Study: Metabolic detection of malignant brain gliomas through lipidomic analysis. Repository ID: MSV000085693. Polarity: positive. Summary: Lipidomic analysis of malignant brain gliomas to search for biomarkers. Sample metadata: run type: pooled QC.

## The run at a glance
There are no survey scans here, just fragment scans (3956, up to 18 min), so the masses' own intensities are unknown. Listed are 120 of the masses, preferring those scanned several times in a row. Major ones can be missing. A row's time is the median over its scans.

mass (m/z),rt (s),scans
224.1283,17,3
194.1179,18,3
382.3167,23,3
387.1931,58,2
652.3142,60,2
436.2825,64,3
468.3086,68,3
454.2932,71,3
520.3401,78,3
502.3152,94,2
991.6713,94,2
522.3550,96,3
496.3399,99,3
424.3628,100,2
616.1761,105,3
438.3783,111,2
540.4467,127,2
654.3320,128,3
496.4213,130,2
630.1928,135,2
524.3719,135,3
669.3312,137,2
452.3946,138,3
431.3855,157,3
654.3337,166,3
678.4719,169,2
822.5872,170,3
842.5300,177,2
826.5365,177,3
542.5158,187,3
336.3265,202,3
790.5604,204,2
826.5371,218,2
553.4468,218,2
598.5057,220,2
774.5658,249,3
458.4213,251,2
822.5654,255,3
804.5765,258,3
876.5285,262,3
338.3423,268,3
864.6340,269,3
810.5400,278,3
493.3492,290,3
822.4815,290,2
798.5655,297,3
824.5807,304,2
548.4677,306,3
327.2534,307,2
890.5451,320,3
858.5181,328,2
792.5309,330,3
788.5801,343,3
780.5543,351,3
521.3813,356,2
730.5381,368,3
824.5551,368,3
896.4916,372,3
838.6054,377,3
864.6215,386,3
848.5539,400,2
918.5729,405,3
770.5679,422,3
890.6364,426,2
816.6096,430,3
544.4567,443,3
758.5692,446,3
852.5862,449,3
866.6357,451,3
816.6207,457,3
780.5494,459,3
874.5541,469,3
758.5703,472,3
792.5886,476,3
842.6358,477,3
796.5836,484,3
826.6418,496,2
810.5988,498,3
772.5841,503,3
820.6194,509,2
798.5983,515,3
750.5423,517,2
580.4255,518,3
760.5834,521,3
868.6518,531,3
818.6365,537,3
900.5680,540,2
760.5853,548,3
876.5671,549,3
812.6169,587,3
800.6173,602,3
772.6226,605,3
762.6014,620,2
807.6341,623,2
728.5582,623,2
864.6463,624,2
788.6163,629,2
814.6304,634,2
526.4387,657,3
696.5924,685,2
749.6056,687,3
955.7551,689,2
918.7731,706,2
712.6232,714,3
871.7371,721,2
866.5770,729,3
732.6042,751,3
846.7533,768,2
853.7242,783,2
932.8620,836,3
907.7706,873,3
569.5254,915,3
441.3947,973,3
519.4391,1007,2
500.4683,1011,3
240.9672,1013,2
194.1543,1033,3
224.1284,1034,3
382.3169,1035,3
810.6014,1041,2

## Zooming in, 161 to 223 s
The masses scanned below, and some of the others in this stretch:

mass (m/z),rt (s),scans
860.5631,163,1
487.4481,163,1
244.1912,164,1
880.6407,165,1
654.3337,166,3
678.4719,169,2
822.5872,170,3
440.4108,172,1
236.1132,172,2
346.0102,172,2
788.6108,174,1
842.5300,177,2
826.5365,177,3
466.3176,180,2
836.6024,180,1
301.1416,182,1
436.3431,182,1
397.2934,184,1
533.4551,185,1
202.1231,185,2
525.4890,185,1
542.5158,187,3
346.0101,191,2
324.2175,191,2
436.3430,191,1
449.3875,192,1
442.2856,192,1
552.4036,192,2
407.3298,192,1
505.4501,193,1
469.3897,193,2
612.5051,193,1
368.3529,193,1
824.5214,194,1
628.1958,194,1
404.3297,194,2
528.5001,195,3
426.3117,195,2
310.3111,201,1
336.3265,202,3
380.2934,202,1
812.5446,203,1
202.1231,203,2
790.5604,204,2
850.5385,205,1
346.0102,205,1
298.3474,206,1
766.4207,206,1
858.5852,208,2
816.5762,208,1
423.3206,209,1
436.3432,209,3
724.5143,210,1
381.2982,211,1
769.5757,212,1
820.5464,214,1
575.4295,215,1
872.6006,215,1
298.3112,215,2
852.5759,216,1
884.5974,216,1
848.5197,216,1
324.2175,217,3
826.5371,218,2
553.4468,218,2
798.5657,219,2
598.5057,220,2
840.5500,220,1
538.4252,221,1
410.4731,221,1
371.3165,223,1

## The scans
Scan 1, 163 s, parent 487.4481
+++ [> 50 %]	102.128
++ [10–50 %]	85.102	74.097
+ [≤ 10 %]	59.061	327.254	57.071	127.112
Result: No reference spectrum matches. Tentative formulas, best first: C28H59N2O4+, score 0.59. Under C28H59N2O4+: assigned ions: 102.128 C6H16N+, 85.102 C6H13+, 74.097 C4H12N+, 59.061 C2H7N2+, 57.071 C4H9+.

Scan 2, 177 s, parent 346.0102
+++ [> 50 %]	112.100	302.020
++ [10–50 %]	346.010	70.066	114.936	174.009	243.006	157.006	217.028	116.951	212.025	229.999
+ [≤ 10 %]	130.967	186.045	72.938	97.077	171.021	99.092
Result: Probably not a sample metabolite as such: iron adduct ion, FeC10H14N2O8+.

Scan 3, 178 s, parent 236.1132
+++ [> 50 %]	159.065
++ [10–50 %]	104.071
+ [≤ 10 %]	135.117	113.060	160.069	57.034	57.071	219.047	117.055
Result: Likely triacetin, CC(=O)OCC(COC(C)=O)OC(C)=O or a close isomer (C9H14O6, [M+NH4]+).
Peak assignments:
  159.065 = C7H11O4+ (loss of C2H7NO2)
  113.060 = C6H9O2+
  57.071 = C4H9+
  57.034 = C3H5O+
Possible structures for C9H14O6 [M+NH4]+ (probability):
  triacetin, CC(=O)OCC(COC(C)=O)OC(C)=O 41%
  1,1-diacetyloxypropan-2-yl acetate, CC(=O)OC(C)C(OC(C)=O)OC(C)=O 4%
  none of these 55%

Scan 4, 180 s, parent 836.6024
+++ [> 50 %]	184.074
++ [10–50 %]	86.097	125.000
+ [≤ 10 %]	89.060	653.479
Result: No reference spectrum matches. No formula scored well. Fragments with one fitting formula: 89.060 C4H9O2+, 86.097 C5H12N+.

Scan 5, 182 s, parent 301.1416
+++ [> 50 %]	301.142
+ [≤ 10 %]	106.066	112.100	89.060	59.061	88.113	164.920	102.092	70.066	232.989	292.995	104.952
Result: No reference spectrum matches. No formula scored well. Fragments with one fitting formula: 106.066 C7H8N+, 89.060 C4H9O2+, 88.113 C5H14N+, 70.066 C4H8N+, 59.061 C2H7N2+.

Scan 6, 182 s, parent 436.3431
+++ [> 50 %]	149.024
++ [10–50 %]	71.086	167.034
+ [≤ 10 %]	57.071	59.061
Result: Ion C26H46NO4+, likely [M+NH4]+ of C26H42O4; structure open. Class: Benzene and substituted derivatives.
Peak assignments:
  167.034 = C8H7O4+
  149.024 = C8H5O3+
  71.086 = C5H11+
  57.071 = C4H9+
Possible structures for C26H42O4 [M+NH4]+ (probability):
  Dinonyl phthalate, CCCCCCCCCOC(=O)c1ccccc1C(=O)OCCCCCCCCC 11%
  Octyl decyl phthalate, CCCCCCCCCCOC(=O)c1ccccc1C(=O)OCCCCCCCC 5%
  1-O-heptyl 2-O-undecyl benzene-1,2-dicarboxylate, CCCCCCCCCCCOC(=O)c1ccccc1C(=O)OCCCCCCC 4%
  bis(2-ethylheptyl) benzene-1,2-dicarboxylate, CCCCCC(CC)COC(=O)c1ccccc1C(=O)OCC(CC)CCCCC 3%
  none of these 77%

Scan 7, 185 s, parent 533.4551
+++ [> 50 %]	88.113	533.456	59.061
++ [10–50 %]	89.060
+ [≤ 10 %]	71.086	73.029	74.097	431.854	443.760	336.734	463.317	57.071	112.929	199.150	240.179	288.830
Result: The ion is C32H62NaO4+. This ion alone may not settle the call. Much of the strong signal is not assigned to this ion.

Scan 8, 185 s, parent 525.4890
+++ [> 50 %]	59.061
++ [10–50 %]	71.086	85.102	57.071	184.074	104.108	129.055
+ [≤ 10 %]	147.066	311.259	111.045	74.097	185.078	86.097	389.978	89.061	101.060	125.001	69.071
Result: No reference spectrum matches. No formula scored well. Fragments with one fitting formula: 129.055 C6H9O3+, 104.108 C5H14NO+, 101.060 C5H9O2+, 89.061 C4H9O2+, 86.097 C5H12N+, 85.102 C6H13+, 74.097 C4H12N+, 71.086 C5H11+, 59.061 C2H7N2+, 57.071 C4H9+.

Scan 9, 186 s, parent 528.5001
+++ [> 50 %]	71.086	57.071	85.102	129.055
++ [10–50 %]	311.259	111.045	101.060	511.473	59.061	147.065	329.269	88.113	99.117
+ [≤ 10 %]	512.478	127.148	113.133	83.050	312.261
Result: Ion C32H66NO4+, likely [M+NH4]+ of C32H62O4; structure open. Class: Fatty Acyls.
Peak assignments:
  511.473 = C32H63O4+ (loss of NH3)
  329.269 = C19H37O4+
  147.065 = C6H11O4+
  129.055 = C6H9O3+
  127.148 = C9H19+
  113.133 = C8H17+
  111.045 = C6H7O2+
  101.060 = C5H9O2+
  99.117 = C7H15+
  85.102 = C6H13+
  83.050 = C5H7O+
  71.086 = C5H11+
  57.071 = C4H9+
Possible structures for C32H62O4 [M+NH4]+ (probability):
  bis(11-methyldodecyl) hexanedioate, CC(C)CCCCCCCCCCOC(=O)CCCCC(=O)OCCCCCCCCCCC(C)C 16%
  ditridecyl hexanedioate, CCCCCCCCCCCCCOC(=O)CCCCC(=O)OCCCCCCCCCCCCC 12%
  none of these 72%

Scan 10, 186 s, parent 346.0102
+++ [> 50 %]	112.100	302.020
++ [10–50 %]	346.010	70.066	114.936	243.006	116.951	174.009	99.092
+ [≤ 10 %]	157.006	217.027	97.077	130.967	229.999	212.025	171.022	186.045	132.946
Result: Probably not a sample metabolite as such: iron adduct ion, FeC10H14N2O8+.

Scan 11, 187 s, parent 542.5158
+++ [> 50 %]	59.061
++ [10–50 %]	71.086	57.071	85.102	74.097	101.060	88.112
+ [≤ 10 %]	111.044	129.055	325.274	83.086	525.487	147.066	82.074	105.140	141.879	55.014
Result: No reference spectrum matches. No formula scored well. Fragments with one fitting formula: 88.112 C5H14N+, 85.102 C6H13+, 83.086 C6H11+, 74.097 C4H12N+, 71.086 C5H11+, 59.061 C2H7N2+, 57.071 C4H9+.

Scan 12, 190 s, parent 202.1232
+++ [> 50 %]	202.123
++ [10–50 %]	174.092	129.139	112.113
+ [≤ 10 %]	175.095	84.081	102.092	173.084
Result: Ion C13H16NO+, likely [M+H]+ of C13H15NO; structure open. Class: Quinolines and derivatives.
Peak assignments:
  202.123 = C13H16NO+ precursor
  174.092 = C11H12NO+ (loss of C2H4)
  102.092 = C5H12NO+
  84.081 = C5H10N+
Possible structures for C13H15NO [M+H]+ (probability):
  6-ethoxy-2,4-dimethylquinoline, CCOc1ccc2nc(C)cc(C)c2c1 42%
  6-ethoxy-2,3-dimethylquinoline, CCOc1ccc2nc(C)c(C)cc2c1 3%
  none of these 55%

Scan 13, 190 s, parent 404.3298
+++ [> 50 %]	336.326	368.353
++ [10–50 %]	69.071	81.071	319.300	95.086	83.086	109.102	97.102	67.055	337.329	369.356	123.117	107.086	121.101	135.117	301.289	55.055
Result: Ion formula probably C23H47ClNO2+.
Peak assignments:
  368.353 = C23H46NO2+ (loss of HCl)
  336.326 = C22H42NO+
  135.117 = C10H15+
  123.117 = C9H15+
  121.101 = C9H13+
  109.102 = C8H13+
  107.086 = C8H11+
  97.102 = C7H13+
  95.086 = C7H11+
  83.086 = C6H11+
  81.071 = C6H9+
  69.071 = C5H9+
  67.055 = C5H7+
  55.055 = C4H7+

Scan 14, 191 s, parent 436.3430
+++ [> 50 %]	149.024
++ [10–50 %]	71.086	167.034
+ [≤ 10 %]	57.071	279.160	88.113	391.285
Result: Ion C26H46NO4+, likely [M+NH4]+ of C26H42O4; structure open. Class: Benzene and substituted derivatives.
Peak assignments:
  391.285 = C24H39O4+ (loss of C2H7N)
  279.160 = C16H23O4+
  167.034 = C8H7O4+
  149.024 = C8H5O3+
  71.086 = C5H11+
  57.071 = C4H9+
Possible structures for C26H42O4 [M+NH4]+ (probability):
  Dinonyl phthalate, CCCCCCCCCOC(=O)c1ccccc1C(=O)OCCCCCCCCC 11%
  Octyl decyl phthalate, CCCCCCCCCCOC(=O)c1ccccc1C(=O)OCCCCCCCC 5%
  1-O-heptyl 2-O-undecyl benzene-1,2-dicarboxylate, CCCCCCCCCCCOC(=O)c1ccccc1C(=O)OCCCCCCC 4%
  bis(2-ethylheptyl) benzene-1,2-dicarboxylate, CCCCCC(CC)COC(=O)c1ccccc1C(=O)OCC(CC)CCCCC 3%
  none of these 77%

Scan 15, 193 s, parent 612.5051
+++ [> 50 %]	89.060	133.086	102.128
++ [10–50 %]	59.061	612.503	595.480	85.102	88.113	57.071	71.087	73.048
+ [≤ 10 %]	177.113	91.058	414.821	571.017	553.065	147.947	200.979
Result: The ion is C32H70NO9+. Class: Organooxygen compounds.
Peak assignments:
  612.503 = C32H70NO9+ precursor
  595.480 = C32H67O9+ (loss of NH3)
  85.102 = C6H13+
  71.087 = C5H11+
  57.071 = C4H9+

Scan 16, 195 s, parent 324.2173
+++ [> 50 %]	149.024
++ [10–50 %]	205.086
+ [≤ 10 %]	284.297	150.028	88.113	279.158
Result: [M+NH4]+ of C18H26O4; a weak lead is 2-O-(3-methylbutyl) 1-O-pentyl benzene-1,2-dicarboxylate, CCCCCOC(=O)c1ccccc1C(=O)OCCC(C)C or something close to it. Class: Benzene and substituted derivatives.
Peak assignments:
  149.024 = C8H5O3+

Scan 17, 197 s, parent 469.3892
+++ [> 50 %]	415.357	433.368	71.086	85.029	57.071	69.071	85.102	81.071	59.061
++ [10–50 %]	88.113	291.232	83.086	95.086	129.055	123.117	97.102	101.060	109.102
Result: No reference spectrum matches. No formula scored well. Losses from the precursor: 2 H2O to 433.368. Fragments with one fitting formula: 123.117 C9H15+, 109.102 C8H13+, 97.102 C7H13+, 95.086 C7H11+, 88.113 C5H14N+, 85.102 C6H13+, 85.029 C4H5O2+, 83.086 C6H11+, 81.071 C6H9+, 71.086 C5H11+, 69.071 C5H9+, 59.061 C2H7N2+, 57.071 C4H9+.

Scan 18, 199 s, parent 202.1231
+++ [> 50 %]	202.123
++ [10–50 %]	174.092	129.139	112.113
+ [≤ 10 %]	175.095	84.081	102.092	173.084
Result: Ion C13H16NO+, likely [M+H]+ of C13H15NO; structure open. Class: Quinolines and derivatives.
Peak assignments:
  202.123 = C13H16NO+ precursor
  174.092 = C11H12NO+ (loss of C2H4)
  84.081 = C5H10N+
Possible structures for C13H15NO [M+H]+ (probability):
  6-ethoxy-2,4-dimethylquinoline, CCOc1ccc2nc(C)cc(C)c2c1 42%
  6-ethoxy-2,3-dimethylquinoline, CCOc1ccc2nc(C)c(C)cc2c1 3%
  none of these 55%

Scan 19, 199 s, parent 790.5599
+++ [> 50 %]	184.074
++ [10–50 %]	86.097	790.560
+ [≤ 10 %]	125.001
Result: A weak lead: PC 34:2;O2, C42H80NO10P, [M+H]+.
Peak assignments:
  790.560 = C42H81NO10P+ precursor
  184.074 = C5H15NO4P+
  125.001 = C2H6O4P+
  86.097 = C5H12N+

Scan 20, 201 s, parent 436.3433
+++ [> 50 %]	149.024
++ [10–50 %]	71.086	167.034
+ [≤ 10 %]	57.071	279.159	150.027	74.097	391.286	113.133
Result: Ion C26H46NO4+, likely [M+NH4]+ of C26H42O4; structure open. Class: Benzene and substituted derivatives.
Peak assignments:
  279.159 = C16H23O4+
  167.034 = C8H7O4+
  149.024 = C8H5O3+
  71.086 = C5H11+
  57.071 = C4H9+
Possible structures for C26H42O4 [M+NH4]+ (probability):
  Dinonyl phthalate, CCCCCCCCCOC(=O)c1ccccc1C(=O)OCCCCCCCCC 11%
  Octyl decyl phthalate, CCCCCCCCCCOC(=O)c1ccccc1C(=O)OCCCCCCCC 5%
  1-O-heptyl 2-O-undecyl benzene-1,2-dicarboxylate, CCCCCCCCCCCOC(=O)c1ccccc1C(=O)OCCCCCCC 4%
  bis(2-ethylheptyl) benzene-1,2-dicarboxylate, CCCCCC(CC)COC(=O)c1ccccc1C(=O)OCC(CC)CCCCC 3%
  none of these 77%

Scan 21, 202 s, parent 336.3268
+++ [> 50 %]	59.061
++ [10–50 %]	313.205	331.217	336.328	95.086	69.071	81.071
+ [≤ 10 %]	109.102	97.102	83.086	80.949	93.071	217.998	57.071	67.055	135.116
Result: Ion formula probably C22H42NO+. This scan alone may not settle the call. Much of the strong signal is not assigned to this ion.

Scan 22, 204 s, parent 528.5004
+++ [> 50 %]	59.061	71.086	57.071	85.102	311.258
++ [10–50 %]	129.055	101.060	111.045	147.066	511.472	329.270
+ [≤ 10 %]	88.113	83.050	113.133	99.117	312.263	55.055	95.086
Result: Ion C32H66NO4+, likely [M+NH4]+ of C32H62O4; structure open. Class: Fatty Acyls.
Peak assignments:
  511.472 = C32H63O4+ (loss of NH3)
  329.270 = C19H37O4+
  147.066 = C6H11O4+
  129.055 = C6H9O3+
  113.133 = C8H17+
  111.045 = C6H7O2+
  101.060 = C5H9O2+
  99.117 = C7H15+
  95.086 = C7H11+
  85.102 = C6H13+
  83.050 = C5H7O+
  71.086 = C5H11+
  57.071 = C4H9+
  55.055 = C4H7+
Possible structures for C32H62O4 [M+NH4]+ (probability):
  bis(11-methyldodecyl) hexanedioate, CC(C)CCCCCCCCCCOC(=O)CCCCC(=O)OCCCCCCCCCCC(C)C 16%
  ditridecyl hexanedioate, CCCCCCCCCCCCCOC(=O)CCCCC(=O)OCCCCCCCCCCCCC 12%
  none of these 72%

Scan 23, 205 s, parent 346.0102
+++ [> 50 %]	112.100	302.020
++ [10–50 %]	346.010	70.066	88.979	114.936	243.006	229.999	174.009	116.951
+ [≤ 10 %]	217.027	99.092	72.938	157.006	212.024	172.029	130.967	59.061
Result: Probably not a sample metabolite as such: iron adduct ion, FeC10H14N2O8+.

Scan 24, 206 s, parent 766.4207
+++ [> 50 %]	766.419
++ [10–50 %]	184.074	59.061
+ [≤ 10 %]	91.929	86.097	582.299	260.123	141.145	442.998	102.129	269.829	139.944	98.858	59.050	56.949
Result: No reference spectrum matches. No formula scored well. Fragments with one fitting formula: 102.129 C6H16N+, 86.097 C5H12N+, 59.061 C2H7N2+, 59.050 C3H7O+.

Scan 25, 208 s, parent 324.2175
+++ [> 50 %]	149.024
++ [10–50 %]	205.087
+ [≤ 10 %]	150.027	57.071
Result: [M+NH4]+ of C18H26O4; a weak lead is 2-O-(3-methylbutyl) 1-O-pentyl benzene-1,2-dicarboxylate, CCCCCOC(=O)c1ccccc1C(=O)OCCC(C)C or something close to it. Class: Benzene and substituted derivatives.
Peak assignments:
  149.024 = C8H5O3+

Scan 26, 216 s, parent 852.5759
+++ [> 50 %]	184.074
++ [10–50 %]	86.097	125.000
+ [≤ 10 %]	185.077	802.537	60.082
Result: The ion is C47H83NO10P+.
Peak assignments:
  802.537 = C46H77NO8P+
  184.074 = C5H15NO4P+
  125.000 = C2H6O4P+
  86.097 = C5H12N+
  60.082 = C3H10N+

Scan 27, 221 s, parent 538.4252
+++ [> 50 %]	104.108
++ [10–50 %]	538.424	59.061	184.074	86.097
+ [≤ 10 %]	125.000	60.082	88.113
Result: The ion is C28H61NO6P+.
Peak assignments:
  538.424 = C28H61NO6P+ precursor
  184.074 = C5H15NO4P+
  125.000 = C2H6O4P+
  104.108 = C5H14NO+
  88.113 = C5H14N+
  86.097 = C5H12N+
  60.082 = C3H10N+

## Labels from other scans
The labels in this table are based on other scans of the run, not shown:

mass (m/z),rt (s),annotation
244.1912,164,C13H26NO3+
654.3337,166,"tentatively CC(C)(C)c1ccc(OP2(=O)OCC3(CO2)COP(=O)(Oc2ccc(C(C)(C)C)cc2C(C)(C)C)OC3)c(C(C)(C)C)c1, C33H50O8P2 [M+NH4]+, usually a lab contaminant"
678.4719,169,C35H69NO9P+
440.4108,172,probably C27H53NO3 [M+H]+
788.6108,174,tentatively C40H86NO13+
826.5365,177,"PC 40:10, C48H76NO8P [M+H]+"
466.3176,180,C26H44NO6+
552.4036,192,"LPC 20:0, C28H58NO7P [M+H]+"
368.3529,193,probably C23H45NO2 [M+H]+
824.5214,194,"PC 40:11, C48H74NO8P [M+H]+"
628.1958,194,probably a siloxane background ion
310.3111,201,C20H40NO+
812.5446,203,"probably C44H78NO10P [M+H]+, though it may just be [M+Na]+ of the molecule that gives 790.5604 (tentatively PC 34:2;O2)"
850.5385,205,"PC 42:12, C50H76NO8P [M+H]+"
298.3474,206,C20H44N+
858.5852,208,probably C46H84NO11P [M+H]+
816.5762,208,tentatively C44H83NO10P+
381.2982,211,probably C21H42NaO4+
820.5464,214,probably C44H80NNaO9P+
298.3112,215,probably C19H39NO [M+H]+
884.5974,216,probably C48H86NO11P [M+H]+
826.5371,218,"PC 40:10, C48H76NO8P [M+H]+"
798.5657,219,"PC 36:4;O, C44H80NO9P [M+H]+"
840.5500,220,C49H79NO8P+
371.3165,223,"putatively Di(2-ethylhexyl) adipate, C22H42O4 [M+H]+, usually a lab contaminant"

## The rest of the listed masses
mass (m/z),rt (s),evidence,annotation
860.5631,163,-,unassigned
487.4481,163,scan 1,unassigned
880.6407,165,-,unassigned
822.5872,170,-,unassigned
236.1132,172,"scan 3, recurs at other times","likely triacetin or an isomer, C9H14O6 [M+NH4]+ (perhaps background, or a peak's tail)"
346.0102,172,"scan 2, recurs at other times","probably an iron adduct ion (perhaps background, or a peak's tail)"
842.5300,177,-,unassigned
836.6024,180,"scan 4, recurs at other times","unassigned (perhaps background, or a peak's tail)"
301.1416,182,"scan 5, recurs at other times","unassigned (perhaps background, or a peak's tail)"
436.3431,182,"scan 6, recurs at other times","probably C26H42O4 [M+NH4]+ (perhaps background, or a peak's tail)"
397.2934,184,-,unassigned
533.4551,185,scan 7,probably C32H62NaO4+ (the spectrum may be mixed)
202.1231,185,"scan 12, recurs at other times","probably C13H15NO [M+H]+ (perhaps background, or a peak's tail)"
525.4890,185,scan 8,unassigned
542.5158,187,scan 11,unassigned
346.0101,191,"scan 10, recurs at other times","probably an iron adduct ion (perhaps background, or a peak's tail)"
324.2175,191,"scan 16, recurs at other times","tentatively 2-O-(3-methylbutyl) 1-O-pentyl benzene-1,2-dicarboxylate or an isomer, C18H26O4 [M+NH4]+, usually a lab contaminant (perhaps background, or a peak's tail)"
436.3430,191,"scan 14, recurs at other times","probably C26H42O4 [M+NH4]+ (perhaps background, or a peak's tail)"
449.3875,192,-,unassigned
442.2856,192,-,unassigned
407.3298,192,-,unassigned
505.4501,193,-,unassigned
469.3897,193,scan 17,unassigned
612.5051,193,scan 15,C32H70NO9+
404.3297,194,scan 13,tentatively C23H47ClNO2+
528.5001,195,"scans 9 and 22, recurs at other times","probably C32H62O4 [M+NH4]+ (perhaps background, or a peak's tail)"
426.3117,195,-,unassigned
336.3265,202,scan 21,tentatively C22H42NO+ (the spectrum may be mixed)
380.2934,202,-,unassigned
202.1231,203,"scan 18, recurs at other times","probably C13H15NO [M+H]+ (perhaps background, or a peak's tail)"
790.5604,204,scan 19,"tentatively PC 34:2;O2, C42H80NO10P [M+H]+"
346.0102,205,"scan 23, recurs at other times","probably an iron adduct ion (perhaps background, or a peak's tail)"
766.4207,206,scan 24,unassigned
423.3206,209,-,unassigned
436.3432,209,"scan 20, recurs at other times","probably C26H42O4 [M+NH4]+ (perhaps background, or a peak's tail)"
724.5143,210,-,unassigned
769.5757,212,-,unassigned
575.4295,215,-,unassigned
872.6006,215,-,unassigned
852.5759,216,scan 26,C47H83NO10P+
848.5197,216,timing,probably [M+Na]+ of the molecule that gives 826.5371 (PC 40:10)
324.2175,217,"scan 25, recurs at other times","tentatively 2-O-(3-methylbutyl) 1-O-pentyl benzene-1,2-dicarboxylate or an isomer, C18H26O4 [M+NH4]+, usually a lab contaminant (perhaps background, or a peak's tail)"
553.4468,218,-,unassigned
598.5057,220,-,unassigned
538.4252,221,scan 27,C28H61NO6P+
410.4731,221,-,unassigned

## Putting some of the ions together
- At 218 s, 2 masses probably come from one molecule, PC 40:10 (C48H76NO8P): 826.5371 [M+H]+ and 848.5197 [M+Na]+.